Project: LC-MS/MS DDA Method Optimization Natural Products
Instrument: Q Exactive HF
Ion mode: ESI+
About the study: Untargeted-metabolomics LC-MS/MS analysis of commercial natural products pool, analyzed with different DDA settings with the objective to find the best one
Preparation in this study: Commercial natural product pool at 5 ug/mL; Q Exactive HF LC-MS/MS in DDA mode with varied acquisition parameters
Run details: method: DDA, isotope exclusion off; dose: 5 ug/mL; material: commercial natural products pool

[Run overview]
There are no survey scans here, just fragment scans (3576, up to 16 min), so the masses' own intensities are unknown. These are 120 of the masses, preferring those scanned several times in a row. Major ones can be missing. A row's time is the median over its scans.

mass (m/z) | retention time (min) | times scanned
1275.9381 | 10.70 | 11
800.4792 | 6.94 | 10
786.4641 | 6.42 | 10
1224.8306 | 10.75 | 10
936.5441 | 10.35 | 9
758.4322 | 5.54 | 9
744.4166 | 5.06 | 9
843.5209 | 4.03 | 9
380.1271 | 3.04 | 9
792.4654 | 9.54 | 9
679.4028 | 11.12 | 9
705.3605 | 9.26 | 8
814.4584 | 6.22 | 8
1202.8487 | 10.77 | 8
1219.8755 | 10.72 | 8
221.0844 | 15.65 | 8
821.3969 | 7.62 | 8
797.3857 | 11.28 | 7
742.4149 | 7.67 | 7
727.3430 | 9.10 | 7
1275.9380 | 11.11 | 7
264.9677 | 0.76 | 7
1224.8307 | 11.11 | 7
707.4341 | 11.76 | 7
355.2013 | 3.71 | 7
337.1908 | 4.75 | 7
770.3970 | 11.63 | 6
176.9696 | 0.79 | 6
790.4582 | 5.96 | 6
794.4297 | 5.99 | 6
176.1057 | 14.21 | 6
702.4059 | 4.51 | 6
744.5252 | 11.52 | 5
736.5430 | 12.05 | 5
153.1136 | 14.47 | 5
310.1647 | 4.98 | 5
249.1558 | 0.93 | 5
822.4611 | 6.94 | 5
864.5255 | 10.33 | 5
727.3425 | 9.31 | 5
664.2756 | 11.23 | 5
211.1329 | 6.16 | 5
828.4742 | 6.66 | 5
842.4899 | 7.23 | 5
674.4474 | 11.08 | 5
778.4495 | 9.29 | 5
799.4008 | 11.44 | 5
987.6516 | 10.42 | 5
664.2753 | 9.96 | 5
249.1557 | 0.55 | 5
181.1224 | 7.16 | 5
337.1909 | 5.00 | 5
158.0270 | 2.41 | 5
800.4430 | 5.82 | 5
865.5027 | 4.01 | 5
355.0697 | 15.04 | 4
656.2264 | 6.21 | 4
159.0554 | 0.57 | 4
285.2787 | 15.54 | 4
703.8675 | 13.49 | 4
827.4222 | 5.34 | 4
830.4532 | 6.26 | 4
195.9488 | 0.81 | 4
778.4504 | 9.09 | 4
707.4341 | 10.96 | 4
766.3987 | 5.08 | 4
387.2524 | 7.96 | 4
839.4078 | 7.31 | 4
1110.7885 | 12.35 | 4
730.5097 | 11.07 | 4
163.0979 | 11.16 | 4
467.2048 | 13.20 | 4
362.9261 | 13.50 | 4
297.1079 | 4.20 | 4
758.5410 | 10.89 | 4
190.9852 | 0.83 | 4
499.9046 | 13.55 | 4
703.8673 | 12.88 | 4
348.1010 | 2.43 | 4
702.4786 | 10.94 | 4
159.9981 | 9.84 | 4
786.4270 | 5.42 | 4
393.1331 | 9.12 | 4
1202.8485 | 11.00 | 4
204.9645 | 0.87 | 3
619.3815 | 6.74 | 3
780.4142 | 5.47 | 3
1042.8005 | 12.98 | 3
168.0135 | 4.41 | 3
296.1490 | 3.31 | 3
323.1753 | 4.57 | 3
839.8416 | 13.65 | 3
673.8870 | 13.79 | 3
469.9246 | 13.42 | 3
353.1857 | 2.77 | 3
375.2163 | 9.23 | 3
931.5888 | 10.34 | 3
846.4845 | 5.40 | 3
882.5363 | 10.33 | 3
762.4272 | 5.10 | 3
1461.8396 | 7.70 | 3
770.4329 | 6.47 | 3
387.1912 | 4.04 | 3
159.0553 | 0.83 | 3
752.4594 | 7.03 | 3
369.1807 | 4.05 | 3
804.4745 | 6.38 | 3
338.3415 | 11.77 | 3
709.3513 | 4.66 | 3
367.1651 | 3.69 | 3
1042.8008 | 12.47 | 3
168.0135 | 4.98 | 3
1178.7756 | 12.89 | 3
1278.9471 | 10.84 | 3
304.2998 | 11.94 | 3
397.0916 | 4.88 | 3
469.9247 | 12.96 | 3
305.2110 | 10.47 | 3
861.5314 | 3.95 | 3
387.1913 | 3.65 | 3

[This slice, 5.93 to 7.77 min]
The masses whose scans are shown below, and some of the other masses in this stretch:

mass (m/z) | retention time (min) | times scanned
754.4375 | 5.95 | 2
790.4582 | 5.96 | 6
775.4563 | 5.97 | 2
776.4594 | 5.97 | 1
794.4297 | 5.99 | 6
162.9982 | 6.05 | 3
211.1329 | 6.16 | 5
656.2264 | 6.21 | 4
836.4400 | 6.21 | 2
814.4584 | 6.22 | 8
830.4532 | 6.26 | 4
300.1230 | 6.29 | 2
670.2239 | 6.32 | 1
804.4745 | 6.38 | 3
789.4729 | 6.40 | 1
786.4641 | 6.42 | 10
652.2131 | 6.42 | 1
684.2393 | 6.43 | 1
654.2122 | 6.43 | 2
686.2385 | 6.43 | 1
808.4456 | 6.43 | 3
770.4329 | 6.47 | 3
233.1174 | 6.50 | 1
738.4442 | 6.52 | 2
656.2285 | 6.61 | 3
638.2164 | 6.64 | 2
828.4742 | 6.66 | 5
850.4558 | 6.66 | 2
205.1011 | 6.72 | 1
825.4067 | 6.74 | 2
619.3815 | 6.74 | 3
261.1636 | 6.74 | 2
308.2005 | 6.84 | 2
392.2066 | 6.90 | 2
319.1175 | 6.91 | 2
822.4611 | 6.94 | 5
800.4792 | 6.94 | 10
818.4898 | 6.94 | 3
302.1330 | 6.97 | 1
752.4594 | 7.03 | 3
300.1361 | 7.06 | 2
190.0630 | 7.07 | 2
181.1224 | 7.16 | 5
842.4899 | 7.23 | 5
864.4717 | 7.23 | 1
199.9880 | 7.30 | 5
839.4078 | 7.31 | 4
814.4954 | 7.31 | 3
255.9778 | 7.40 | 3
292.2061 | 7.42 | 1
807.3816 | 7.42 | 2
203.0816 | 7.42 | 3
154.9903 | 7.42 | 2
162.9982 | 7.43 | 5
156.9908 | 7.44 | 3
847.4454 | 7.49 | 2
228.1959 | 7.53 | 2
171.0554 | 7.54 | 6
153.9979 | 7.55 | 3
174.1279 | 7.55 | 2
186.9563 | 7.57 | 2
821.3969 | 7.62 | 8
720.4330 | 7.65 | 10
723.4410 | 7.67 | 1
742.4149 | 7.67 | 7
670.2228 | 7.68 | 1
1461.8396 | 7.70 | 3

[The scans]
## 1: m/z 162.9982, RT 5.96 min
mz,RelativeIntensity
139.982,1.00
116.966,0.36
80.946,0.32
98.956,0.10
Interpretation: Likely inorganic or metal-containing ion. (p = 0.80)

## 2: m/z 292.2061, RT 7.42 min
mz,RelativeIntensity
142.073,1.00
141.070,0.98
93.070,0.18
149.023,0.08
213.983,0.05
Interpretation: Composition C21H26N+; not identified further. (p = 1.00). Likely class: Naphthalenes.
Assigned peaks: 141.070 C11H9+ | 93.070 C7H9+

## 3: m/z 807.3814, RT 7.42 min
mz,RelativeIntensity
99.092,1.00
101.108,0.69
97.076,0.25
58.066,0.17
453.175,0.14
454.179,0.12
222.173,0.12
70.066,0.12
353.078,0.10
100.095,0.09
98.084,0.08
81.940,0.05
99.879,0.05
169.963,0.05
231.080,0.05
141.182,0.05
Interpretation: C42H55N4O12+; most likely C42H54N4O12 as [M+H]+. No structure assigned. (p = 0.81). Likely class: Naphthofurans.
Chance of each structure for C42H54N4O12 [M+H]+: CC(=O)OC1C(C)C(O)C=COC2(C)Oc3c(C)c(O)c4c(c3C2=O)C(=O)C(C=NN2CCN(C)CC2)=C(NC(=O)C(C)=CC=CC(C)C(O)C(C)C(O)C1C)C4=O (in silico) 9% | COC1C=COC2(C)Oc3c4c(O)c5c(O)c(c(C=NN6CCN(C)CC6)c(O)c5c3C2=O)NC(=O)C(C)=CC=CC(C)C(O)C(C)C(O)C(C)C(OC(C)=O)C41C 6% | COC1C=COC2(C)Oc3c(C)c(O)c4c(c3C2=O)C(=O)c2c(NN3CCN(C)CC3)c(c(=O)[nH]c2=C4O)=CC=CC(C)C(O)C(C)C(O)C(C)C(OC(C)=O)C1C 4% | other 81%
Assigned peaks: 453.175 C22H29O10+ | 231.080 C17H11O+ | 222.173 C13H22N2O+• | 101.108 C5H13N2+ | 99.092 C5H11N2+ | 97.076 C5H9N2+ | 70.066 C4H8N+ | 58.066 C3H8N+

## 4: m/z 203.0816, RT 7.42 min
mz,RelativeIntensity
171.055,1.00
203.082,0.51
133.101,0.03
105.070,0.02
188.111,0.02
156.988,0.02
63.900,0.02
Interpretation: C11H11N2O2+; most likely C11H10N2O2 as [M+H]+. No structure assigned. (p = 0.82).
Assigned peaks: 203.082 C11H11N2O2+ precursor | 171.055 C10H7N2O+ (CH4O lost)

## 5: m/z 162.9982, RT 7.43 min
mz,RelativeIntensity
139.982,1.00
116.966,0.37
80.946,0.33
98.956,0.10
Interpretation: Likely inorganic or metal-containing ion. (p = 0.80)

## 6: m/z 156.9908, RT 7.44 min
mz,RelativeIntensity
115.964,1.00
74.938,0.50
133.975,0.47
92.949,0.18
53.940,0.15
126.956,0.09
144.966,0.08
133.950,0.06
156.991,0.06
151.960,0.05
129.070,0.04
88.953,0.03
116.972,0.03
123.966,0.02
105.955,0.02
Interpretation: Likely inorganic or metal-containing ion. (p = 0.80)

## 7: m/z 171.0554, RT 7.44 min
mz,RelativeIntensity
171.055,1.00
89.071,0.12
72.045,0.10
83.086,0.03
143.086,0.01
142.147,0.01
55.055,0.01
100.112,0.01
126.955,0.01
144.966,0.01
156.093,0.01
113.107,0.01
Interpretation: Composition C10H7N2O+; not identified further. Possibly formed in the source.

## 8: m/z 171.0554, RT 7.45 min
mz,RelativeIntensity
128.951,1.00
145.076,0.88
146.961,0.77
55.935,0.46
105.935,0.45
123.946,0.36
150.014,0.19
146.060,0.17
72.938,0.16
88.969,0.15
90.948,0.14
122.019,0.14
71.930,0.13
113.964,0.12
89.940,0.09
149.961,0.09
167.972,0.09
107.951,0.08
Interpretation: Composition C10H7N2O+; not identified further. Possibly formed in the source. Much of the strong signal is not assigned to this ion.

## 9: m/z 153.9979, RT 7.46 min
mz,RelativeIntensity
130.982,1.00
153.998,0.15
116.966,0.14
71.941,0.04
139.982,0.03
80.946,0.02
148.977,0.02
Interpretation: Likely inorganic or metal-containing ion. (p = 0.80)

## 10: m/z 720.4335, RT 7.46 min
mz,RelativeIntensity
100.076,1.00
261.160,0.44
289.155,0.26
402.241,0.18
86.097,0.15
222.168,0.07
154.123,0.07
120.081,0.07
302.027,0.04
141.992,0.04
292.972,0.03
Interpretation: [M+H]+ of C40H57N5O7; probably Carfilzomib, CC(C)CC(NC(=O)C(CCc1ccccc1)NC(=O)CN1CCOCC1)C(=O)NC(Cc1ccccc1)C(=O)NC(CC(C)C)C(=O)C1(C)CO1 or a near isomer. (p = 0.80). Likely class: Polypeptides.
Assigned peaks: 289.155 C16H21N2O3+ | 261.160 C15H21N2O2+ | 154.123 C9H16NO+ | 120.081 C8H10N+ | 100.076 C5H10NO+ | 86.097 C5H12N+

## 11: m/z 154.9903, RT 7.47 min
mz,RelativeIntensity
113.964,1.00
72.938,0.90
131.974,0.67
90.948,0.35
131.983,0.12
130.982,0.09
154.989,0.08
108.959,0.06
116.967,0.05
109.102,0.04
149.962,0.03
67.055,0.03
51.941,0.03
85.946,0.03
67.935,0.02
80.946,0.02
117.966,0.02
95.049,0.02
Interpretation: Likely inorganic or metal-containing ion. (p = 0.80)

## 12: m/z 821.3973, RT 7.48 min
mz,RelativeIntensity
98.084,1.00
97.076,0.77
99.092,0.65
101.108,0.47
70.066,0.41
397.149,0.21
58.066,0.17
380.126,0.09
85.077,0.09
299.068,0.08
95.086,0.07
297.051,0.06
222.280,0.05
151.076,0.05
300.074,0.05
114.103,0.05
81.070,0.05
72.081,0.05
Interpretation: [M+H]+ of C43H56N4O12; best candidate, uncertain: COC1C=COC2(C)Oc3c(C)c(O)c4c(c3C2=O)C(=O)C(C=NN2CCN(C)CC2)=C(NC(=O)C(C)=CC=CC(C)C(O)C(C)C(O)C(C)C(OC(C)=O)C1C)C4=O. (p = 0.64). Likely class: Naphthofurans.
Chance of each structure for C43H56N4O12 [M+H]+: COC1C=COC2(C)Oc3c(C)c(O)c4c(c3C2=O)C(=O)C(C=NN2CCN(C)CC2)=C(NC(=O)C(C)=CC=CC(C)C(O)C(C)C(O)C(C)C(OC(C)=O)C1C)C4=O 64% | other 36%
Assigned peaks: 397.149 C19H25O9+ | 297.051 C15H9N2O5+ | 151.076 C9H11O2+ | 114.103 C5H12N3+ | 101.108 C5H13N2+ | 99.092 C5H11N2+ | 97.076 C5H9N2+ | 95.086 C7H11+ | 85.077 C4H9N2+ | 81.070 C6H9+ | 72.081 C4H10N+ | 70.066 C4H8N+ | 58.066 C3H8N+

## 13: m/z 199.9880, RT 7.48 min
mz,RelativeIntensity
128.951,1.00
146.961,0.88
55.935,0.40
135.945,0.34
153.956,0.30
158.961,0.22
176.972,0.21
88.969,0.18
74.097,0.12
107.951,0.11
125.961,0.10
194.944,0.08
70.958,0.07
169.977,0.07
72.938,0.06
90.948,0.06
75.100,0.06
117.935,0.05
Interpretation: Likely inorganic or metal-containing ion. (p = 0.80)

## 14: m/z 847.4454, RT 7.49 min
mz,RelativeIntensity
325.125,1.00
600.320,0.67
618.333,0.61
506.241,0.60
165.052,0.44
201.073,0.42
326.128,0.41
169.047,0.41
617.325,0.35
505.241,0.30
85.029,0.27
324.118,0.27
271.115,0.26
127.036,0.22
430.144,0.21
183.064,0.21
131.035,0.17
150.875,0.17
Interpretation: C43H68NaO15+; most likely C43H68O15 as [M+Na]+. No structure assigned. (p = 0.92). Likely class: Organooxygen compounds. A better scan would help confirm this.
Chance of each structure for C43H68O15 [M+Na]+: CCC1C=C(C)C(O)CC=CC=C(COC2OC(C)C(O)C(O)C2OC)C(=O)OC(C(C)O)CC=C(C)C=C(C)C1OC1OC(C)(C)C(OC(=O)C(C)C)C(O)C1O 48% | other 52%
Assigned peaks: 505.241 C25H38NaO9+ | 430.144 C17H27NaO11+• | 325.125 C14H22NaO7+ | 324.118 C14H21NaO7+• | 271.115 C11H20NaO6+ | 201.073 C7H14NaO5+ | 183.064 C7H12NaO4+ | 169.047 C6H10NaO4+ | 165.052 C7H10NaO3+ | 131.035 C5H7O4+ | 127.036 C4H8NaO3+ | 85.029 C4H5O2+

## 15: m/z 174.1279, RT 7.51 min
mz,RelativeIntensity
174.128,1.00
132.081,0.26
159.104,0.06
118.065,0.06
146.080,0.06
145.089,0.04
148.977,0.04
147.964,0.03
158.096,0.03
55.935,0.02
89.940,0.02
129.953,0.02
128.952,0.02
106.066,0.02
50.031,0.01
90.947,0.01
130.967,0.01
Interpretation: Likely 2,2,4-Trimethyl-1,2-dihydroquinoline, CC1=CC(C)(C)Nc2ccccc21 (C12H15N, [M+H]+). (p = 0.89). Likely class: Quinolines and derivatives.
Chance of each structure for C12H15N [M+H]+: 2,2,4-Trimethyl-1,2-dihydroquinoline, CC1=CC(C)(C)Nc2ccccc21 89% | other 11%
Assigned peaks: 174.128 C12H16N+ precursor | 159.104 C11H13N+• | 158.096 C11H12N+ (CH4 lost) | 145.089 C10H11N+• | 132.081 C9H10N+ (C3H6 lost) | 118.065 C8H8N+ (C4H8 lost) | 106.066 C7H8N+ (C5H8 lost)

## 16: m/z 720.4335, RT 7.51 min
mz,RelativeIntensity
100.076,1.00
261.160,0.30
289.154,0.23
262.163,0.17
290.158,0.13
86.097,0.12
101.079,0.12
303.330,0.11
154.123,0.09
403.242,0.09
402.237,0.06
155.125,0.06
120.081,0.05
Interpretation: [M+H]+ of C40H57N5O7; probably Carfilzomib, CC(C)CC(NC(=O)C(CCc1ccccc1)NC(=O)CN1CCOCC1)C(=O)NC(Cc1ccccc1)C(=O)NC(CC(C)C)C(=O)C1(C)CO1 or a near isomer. (p = 0.73). Likely class: Polypeptides.
Assigned peaks: 289.154 C16H21N2O3+ | 261.160 C15H21N2O2+ | 154.123 C9H16NO+ | 120.081 C8H10N+ | 100.076 C5H10NO+ | 86.097 C5H12N+

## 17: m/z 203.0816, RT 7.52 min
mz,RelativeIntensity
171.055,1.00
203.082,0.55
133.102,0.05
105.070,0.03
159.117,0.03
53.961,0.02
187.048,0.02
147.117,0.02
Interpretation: C11H11N2O2+; most likely C11H10N2O2 as [M+H]+. No structure assigned. (p = 0.82).
Assigned peaks: 203.082 C11H11N2O2+ precursor | 171.055 C10H7N2O+ (CH4O lost)

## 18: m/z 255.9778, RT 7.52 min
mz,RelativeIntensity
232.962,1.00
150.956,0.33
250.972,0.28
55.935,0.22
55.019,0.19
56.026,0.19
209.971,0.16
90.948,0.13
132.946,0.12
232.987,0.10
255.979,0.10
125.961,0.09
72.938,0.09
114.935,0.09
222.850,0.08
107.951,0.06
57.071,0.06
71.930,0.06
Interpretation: Likely inorganic or metal-containing ion. (p = 0.80)

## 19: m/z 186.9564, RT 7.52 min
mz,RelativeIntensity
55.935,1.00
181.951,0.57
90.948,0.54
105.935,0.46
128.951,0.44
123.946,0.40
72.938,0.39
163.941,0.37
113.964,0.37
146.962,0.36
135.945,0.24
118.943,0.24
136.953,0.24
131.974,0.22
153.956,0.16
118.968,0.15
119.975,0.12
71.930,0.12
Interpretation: Likely inorganic or metal-containing ion. (p = 0.80)

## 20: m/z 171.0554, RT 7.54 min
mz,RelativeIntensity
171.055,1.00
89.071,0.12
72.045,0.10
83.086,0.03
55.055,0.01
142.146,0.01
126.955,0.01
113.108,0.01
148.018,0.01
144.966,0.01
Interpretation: Composition C10H7N2O+; not identified further. Possibly formed in the source.

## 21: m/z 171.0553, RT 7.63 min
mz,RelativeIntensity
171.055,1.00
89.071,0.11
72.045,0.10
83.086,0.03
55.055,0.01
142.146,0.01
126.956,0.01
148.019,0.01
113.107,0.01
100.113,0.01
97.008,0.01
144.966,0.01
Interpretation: Best ion formula, uncertain: C10H7N2O+. Possibly formed in the source.

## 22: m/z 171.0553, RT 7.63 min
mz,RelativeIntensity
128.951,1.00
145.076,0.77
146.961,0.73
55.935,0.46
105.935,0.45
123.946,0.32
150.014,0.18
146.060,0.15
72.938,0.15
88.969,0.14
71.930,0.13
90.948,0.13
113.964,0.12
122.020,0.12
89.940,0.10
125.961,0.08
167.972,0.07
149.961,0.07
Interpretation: Best ion formula, uncertain: C10H7N2O+. Possibly formed in the source. Much of the strong signal is not assigned to this ion.

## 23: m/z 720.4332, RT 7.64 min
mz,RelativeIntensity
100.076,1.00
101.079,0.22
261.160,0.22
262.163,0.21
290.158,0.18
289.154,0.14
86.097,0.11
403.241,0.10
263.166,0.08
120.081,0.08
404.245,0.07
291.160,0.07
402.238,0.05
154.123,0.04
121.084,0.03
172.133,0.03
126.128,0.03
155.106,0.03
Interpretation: [M+H]+ of C40H57N5O7; probably Carfilzomib, CC(C)CC(NC(=O)C(CCc1ccccc1)NC(=O)CN1CCOCC1)C(=O)NC(Cc1ccccc1)C(=O)NC(CC(C)C)C(=O)C1(C)CO1 or a near isomer. (p = 0.72). Likely class: Polypeptides.
Assigned peaks: 404.245 C24H30N5O+ | 402.238 C22H32N3O4+ | 289.154 C16H21N2O3+ | 261.160 C15H21N2O2+ | 154.123 C9H16NO+ | 120.081 C8H10N+ | 100.076 C5H10NO+ | 86.097 C5H12N+

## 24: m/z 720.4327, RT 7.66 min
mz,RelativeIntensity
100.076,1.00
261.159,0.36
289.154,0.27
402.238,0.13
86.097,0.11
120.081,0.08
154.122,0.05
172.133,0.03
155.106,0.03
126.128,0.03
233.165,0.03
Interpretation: [M+H]+ of C40H57N5O7; probably Carfilzomib, CC(C)CC(NC(=O)C(CCc1ccccc1)NC(=O)CN1CCOCC1)C(=O)NC(Cc1ccccc1)C(=O)NC(CC(C)C)C(=O)C1(C)CO1 or a near isomer. (p = 0.80). Likely class: Polypeptides.
Assigned peaks: 402.238 C22H32N3O4+ | 289.154 C16H21N2O3+ | 261.159 C15H21N2O2+ | 154.122 C9H16NO+ | 120.081 C8H10N+ | 100.076 C5H10NO+ | 86.097 C5H12N+

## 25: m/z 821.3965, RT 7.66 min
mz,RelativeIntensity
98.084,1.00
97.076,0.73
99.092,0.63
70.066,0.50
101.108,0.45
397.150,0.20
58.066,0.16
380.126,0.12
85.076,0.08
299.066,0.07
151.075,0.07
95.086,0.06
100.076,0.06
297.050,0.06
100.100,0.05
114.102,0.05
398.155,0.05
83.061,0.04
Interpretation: [M+H]+ of C43H56N4O12; best candidate, uncertain: COC1C=COC2(C)Oc3c(C)c(O)c4c(c3C2=O)C(=O)C(C=NN2CCN(C)CC2)=C(NC(=O)C(C)=CC=CC(C)C(O)C(C)C(O)C(C)C(OC(C)=O)C1C)C4=O. (p = 0.65). Likely class: Naphthofurans.
Chance of each structure for C43H56N4O12 [M+H]+: COC1C=COC2(C)Oc3c(C)c(O)c4c(c3C2=O)C(=O)C(C=NN2CCN(C)CC2)=C(NC(=O)C(C)=CC=CC(C)C(O)C(C)C(O)C(C)C(OC(C)=O)C1C)C4=O 65% | other 35%
Assigned peaks: 299.066 C15H11N2O5+ | 297.050 C15H9N2O5+ | 151.075 C9H11O2+ | 114.102 C5H12N3+ | 101.108 C5H13N2+ | 100.076 C5H10NO+ | 99.092 C5H11N2+ | 97.076 C5H9N2+ | 95.086 C7H11+ | 85.076 C4H9N2+ | 83.061 C4H7N2+ | 70.066 C4H8N+ | 58.066 C3H8N+

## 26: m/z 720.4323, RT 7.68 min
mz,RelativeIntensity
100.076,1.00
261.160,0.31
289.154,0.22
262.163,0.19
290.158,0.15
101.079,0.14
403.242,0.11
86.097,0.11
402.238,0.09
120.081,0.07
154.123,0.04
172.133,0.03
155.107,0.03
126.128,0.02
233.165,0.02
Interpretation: [M+H]+ of C40H57N5O7; probably Carfilzomib, CC(C)CC(NC(=O)C(CCc1ccccc1)NC(=O)CN1CCOCC1)C(=O)NC(Cc1ccccc1)C(=O)NC(CC(C)C)C(=O)C1(C)CO1 or a near isomer. (p = 0.73). Likely class: Polypeptides.
Assigned peaks: 403.242 C17H33N5O6+• | 402.238 C22H32N3O4+ | 289.154 C16H21N2O3+ | 261.160 C15H21N2O2+ | 154.123 C9H16NO+ | 120.081 C8H10N+ | 100.076 C5H10NO+ | 86.097 C5H12N+

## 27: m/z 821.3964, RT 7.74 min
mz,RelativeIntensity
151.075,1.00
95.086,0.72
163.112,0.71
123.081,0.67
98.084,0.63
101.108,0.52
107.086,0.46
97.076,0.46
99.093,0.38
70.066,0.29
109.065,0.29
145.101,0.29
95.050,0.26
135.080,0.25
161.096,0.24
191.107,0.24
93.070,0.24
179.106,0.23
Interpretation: Best ion formula, uncertain: C43H57N4O12+. (p = 0.89). Likely class: Naphthofurans.
Assigned peaks: 191.107 C12H15O2+ | 179.106 C11H15O2+ | 163.112 C11H15O+ | 161.096 C11H13O+ | 151.075 C9H11O2+ | 145.101 C11H13+ | 135.080 C9H11O+ | 123.081 C8H11O+ | 109.065 C7H9O+ | 107.086 C8H11+ | 101.108 C5H13N2+ | 99.093 C5H11N2+ | 97.076 C5H9N2+ | 95.086 C7H11+ | 95.050 C6H7O+ | 93.070 C7H9+ | 70.066 C4H8N+

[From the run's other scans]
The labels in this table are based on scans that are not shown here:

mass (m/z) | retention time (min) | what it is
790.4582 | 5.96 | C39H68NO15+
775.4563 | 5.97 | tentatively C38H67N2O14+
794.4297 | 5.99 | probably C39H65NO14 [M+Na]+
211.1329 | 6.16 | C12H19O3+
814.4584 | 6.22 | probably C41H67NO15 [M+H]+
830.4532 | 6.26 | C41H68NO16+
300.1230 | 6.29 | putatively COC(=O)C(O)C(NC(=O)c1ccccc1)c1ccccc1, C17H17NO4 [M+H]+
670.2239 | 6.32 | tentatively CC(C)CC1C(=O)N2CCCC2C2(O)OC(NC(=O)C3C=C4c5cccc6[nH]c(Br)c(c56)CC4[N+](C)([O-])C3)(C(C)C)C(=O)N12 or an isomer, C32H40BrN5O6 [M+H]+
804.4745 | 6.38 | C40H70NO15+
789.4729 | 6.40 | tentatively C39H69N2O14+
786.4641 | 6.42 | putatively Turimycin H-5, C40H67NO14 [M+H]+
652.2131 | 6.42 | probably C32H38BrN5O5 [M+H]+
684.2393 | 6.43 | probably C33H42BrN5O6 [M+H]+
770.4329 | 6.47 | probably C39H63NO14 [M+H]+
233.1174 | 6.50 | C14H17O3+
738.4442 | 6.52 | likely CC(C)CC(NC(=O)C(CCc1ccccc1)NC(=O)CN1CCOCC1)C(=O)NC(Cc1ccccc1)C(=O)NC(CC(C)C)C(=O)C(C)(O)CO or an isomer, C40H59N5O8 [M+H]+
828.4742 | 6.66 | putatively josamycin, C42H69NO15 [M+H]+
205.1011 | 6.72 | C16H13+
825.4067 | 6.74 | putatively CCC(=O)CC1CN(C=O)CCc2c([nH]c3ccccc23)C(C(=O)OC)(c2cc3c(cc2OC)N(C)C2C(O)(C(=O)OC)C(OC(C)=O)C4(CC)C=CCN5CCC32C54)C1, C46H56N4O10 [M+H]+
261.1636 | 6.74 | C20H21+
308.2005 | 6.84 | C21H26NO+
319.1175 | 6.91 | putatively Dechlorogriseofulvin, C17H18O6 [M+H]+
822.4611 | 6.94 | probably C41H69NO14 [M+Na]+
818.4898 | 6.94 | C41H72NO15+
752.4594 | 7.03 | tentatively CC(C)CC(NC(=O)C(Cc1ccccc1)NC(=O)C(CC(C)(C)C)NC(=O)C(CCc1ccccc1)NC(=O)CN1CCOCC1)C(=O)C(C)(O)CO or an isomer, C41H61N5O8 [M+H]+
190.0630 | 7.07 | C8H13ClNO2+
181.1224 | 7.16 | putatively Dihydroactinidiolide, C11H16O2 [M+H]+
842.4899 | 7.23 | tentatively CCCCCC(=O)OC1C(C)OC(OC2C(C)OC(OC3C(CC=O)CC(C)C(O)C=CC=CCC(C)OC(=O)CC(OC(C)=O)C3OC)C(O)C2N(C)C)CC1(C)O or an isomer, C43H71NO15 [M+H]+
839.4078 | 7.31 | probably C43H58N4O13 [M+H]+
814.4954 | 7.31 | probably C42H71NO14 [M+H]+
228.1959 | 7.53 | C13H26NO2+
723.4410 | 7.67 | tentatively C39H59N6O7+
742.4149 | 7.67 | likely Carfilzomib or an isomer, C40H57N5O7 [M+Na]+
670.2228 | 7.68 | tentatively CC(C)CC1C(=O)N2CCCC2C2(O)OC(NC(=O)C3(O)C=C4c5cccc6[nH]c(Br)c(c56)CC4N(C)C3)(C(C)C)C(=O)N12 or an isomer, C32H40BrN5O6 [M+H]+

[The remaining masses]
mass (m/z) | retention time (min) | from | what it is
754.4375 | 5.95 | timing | probably [M+H-H2O]+ of the molecule that gives 794.4297 (C39H65NO14)
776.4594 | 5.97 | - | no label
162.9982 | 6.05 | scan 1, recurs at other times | probably an inorganic or metal-containing ion (perhaps background, or a peak's tail)
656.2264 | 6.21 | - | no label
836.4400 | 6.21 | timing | probably [M+Na]+ of the molecule that gives 814.4584 (C41H67NO15)
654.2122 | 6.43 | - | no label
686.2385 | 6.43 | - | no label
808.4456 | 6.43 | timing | probably [M+Na]+ of the molecule that gives 786.4641 (putatively Turimycin H-5)
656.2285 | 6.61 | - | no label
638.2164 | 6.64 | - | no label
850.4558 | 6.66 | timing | probably [M+Na]+ of the molecule that gives 828.4742 (putatively josamycin)
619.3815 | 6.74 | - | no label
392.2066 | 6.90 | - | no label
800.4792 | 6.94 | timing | probably [M+H]+ of the molecule that gives 822.4611 (C41H69NO14)
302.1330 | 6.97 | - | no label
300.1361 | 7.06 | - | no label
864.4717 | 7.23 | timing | probably [M+Na]+ of the molecule that gives 842.4899 (C43H71NO15)
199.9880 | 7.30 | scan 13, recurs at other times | probably an inorganic or metal-containing ion (perhaps background, or a peak's tail)
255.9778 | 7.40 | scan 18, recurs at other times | probably an inorganic or metal-containing ion (perhaps background, or a peak's tail)
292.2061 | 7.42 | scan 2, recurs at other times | C21H26N+ (perhaps background, or a peak's tail)
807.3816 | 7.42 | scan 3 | probably C42H54N4O12 [M+H]+
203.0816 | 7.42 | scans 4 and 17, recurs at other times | probably C11H10N2O2 [M+H]+ (perhaps background, or a peak's tail)
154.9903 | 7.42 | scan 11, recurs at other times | probably an inorganic or metal-containing ion (perhaps background, or a peak's tail)
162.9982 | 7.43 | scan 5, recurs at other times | probably an inorganic or metal-containing ion (perhaps background, or a peak's tail)
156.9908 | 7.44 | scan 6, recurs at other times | probably an inorganic or metal-containing ion (perhaps background, or a peak's tail)
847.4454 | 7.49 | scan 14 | probably C43H68O15 [M+Na]+
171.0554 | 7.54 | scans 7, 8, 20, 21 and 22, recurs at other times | probably C10H7N2O+ (perhaps background, or a peak's tail)
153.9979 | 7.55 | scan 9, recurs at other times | probably an inorganic or metal-containing ion (perhaps background, or a peak's tail)
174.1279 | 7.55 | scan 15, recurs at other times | likely 2,2,4-Trimethyl-1,2-dihydroquinoline, C12H15N [M+H]+, usually a lab contaminant (perhaps background, or a peak's tail)
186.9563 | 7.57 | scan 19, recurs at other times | probably an inorganic or metal-containing ion (perhaps background, or a peak's tail)
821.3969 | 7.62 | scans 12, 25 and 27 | tentatively COC1C=COC2(C)Oc3c(C)c(O)c4c(c3C2=O)C(=O)C(C=NN2CCN(C)CC2)=C(NC(=O)C(C)=CC=CC(C)C(O)C(C)C(O)C(C)C(OC(C)=O)C1C)C4=O, C43H56N4O12 [M+H]+
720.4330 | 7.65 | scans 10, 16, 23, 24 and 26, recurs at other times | likely Carfilzomib or an isomer, C40H57N5O7 [M+H]+ (perhaps background, or a peak's tail)
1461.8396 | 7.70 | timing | probably [2M+Na]+ of the molecule that gives 742.4149 (likely Carfilzomib or an isomer)

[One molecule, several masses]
- At 5.99 min, 2 masses probably come from one molecule, C39H65NO14: 794.4297 [M+Na]+ and 754.4375 [M+H-H2O]+.
- At 6.22 min, 2 masses probably come from one molecule, C41H67NO15: 814.4584 [M+H]+ and 836.4400 [M+Na]+.
- At 6.42 min, 2 masses probably come from one molecule, putatively Turimycin H-5 (C40H67NO14): 786.4641 [M+H]+ and 808.4456 [M+Na]+.
- At 6.66 min, 2 masses probably come from one molecule, putatively josamycin (C42H69NO15): 828.4742 [M+H]+ and 850.4558 [M+Na]+.
- At 6.94 min, 2 masses probably come from one molecule, C41H69NO14: 822.4611 [M+Na]+ and 800.4792 [M+H]+.
- At 7.23 min, 2 masses probably come from one molecule, tentatively CCCCCC(=O)OC1C(C)OC(OC2C(C)OC(OC3C(CC=O)CC(C)C(O)C=CC=CCC(C)OC(=O)CC(OC(C)=O)C3OC)C(O)C2N(C)C)CC1(C)O or an isomer (C43H71NO15): 842.4899 [M+H]+ and 864.4717 [M+Na]+.
- At 7.67 min, 2 masses probably come from one molecule, likely Carfilzomib or an isomer (C40H57N5O7): 742.4149 [M+Na]+ and 1461.8396 [2M+Na]+.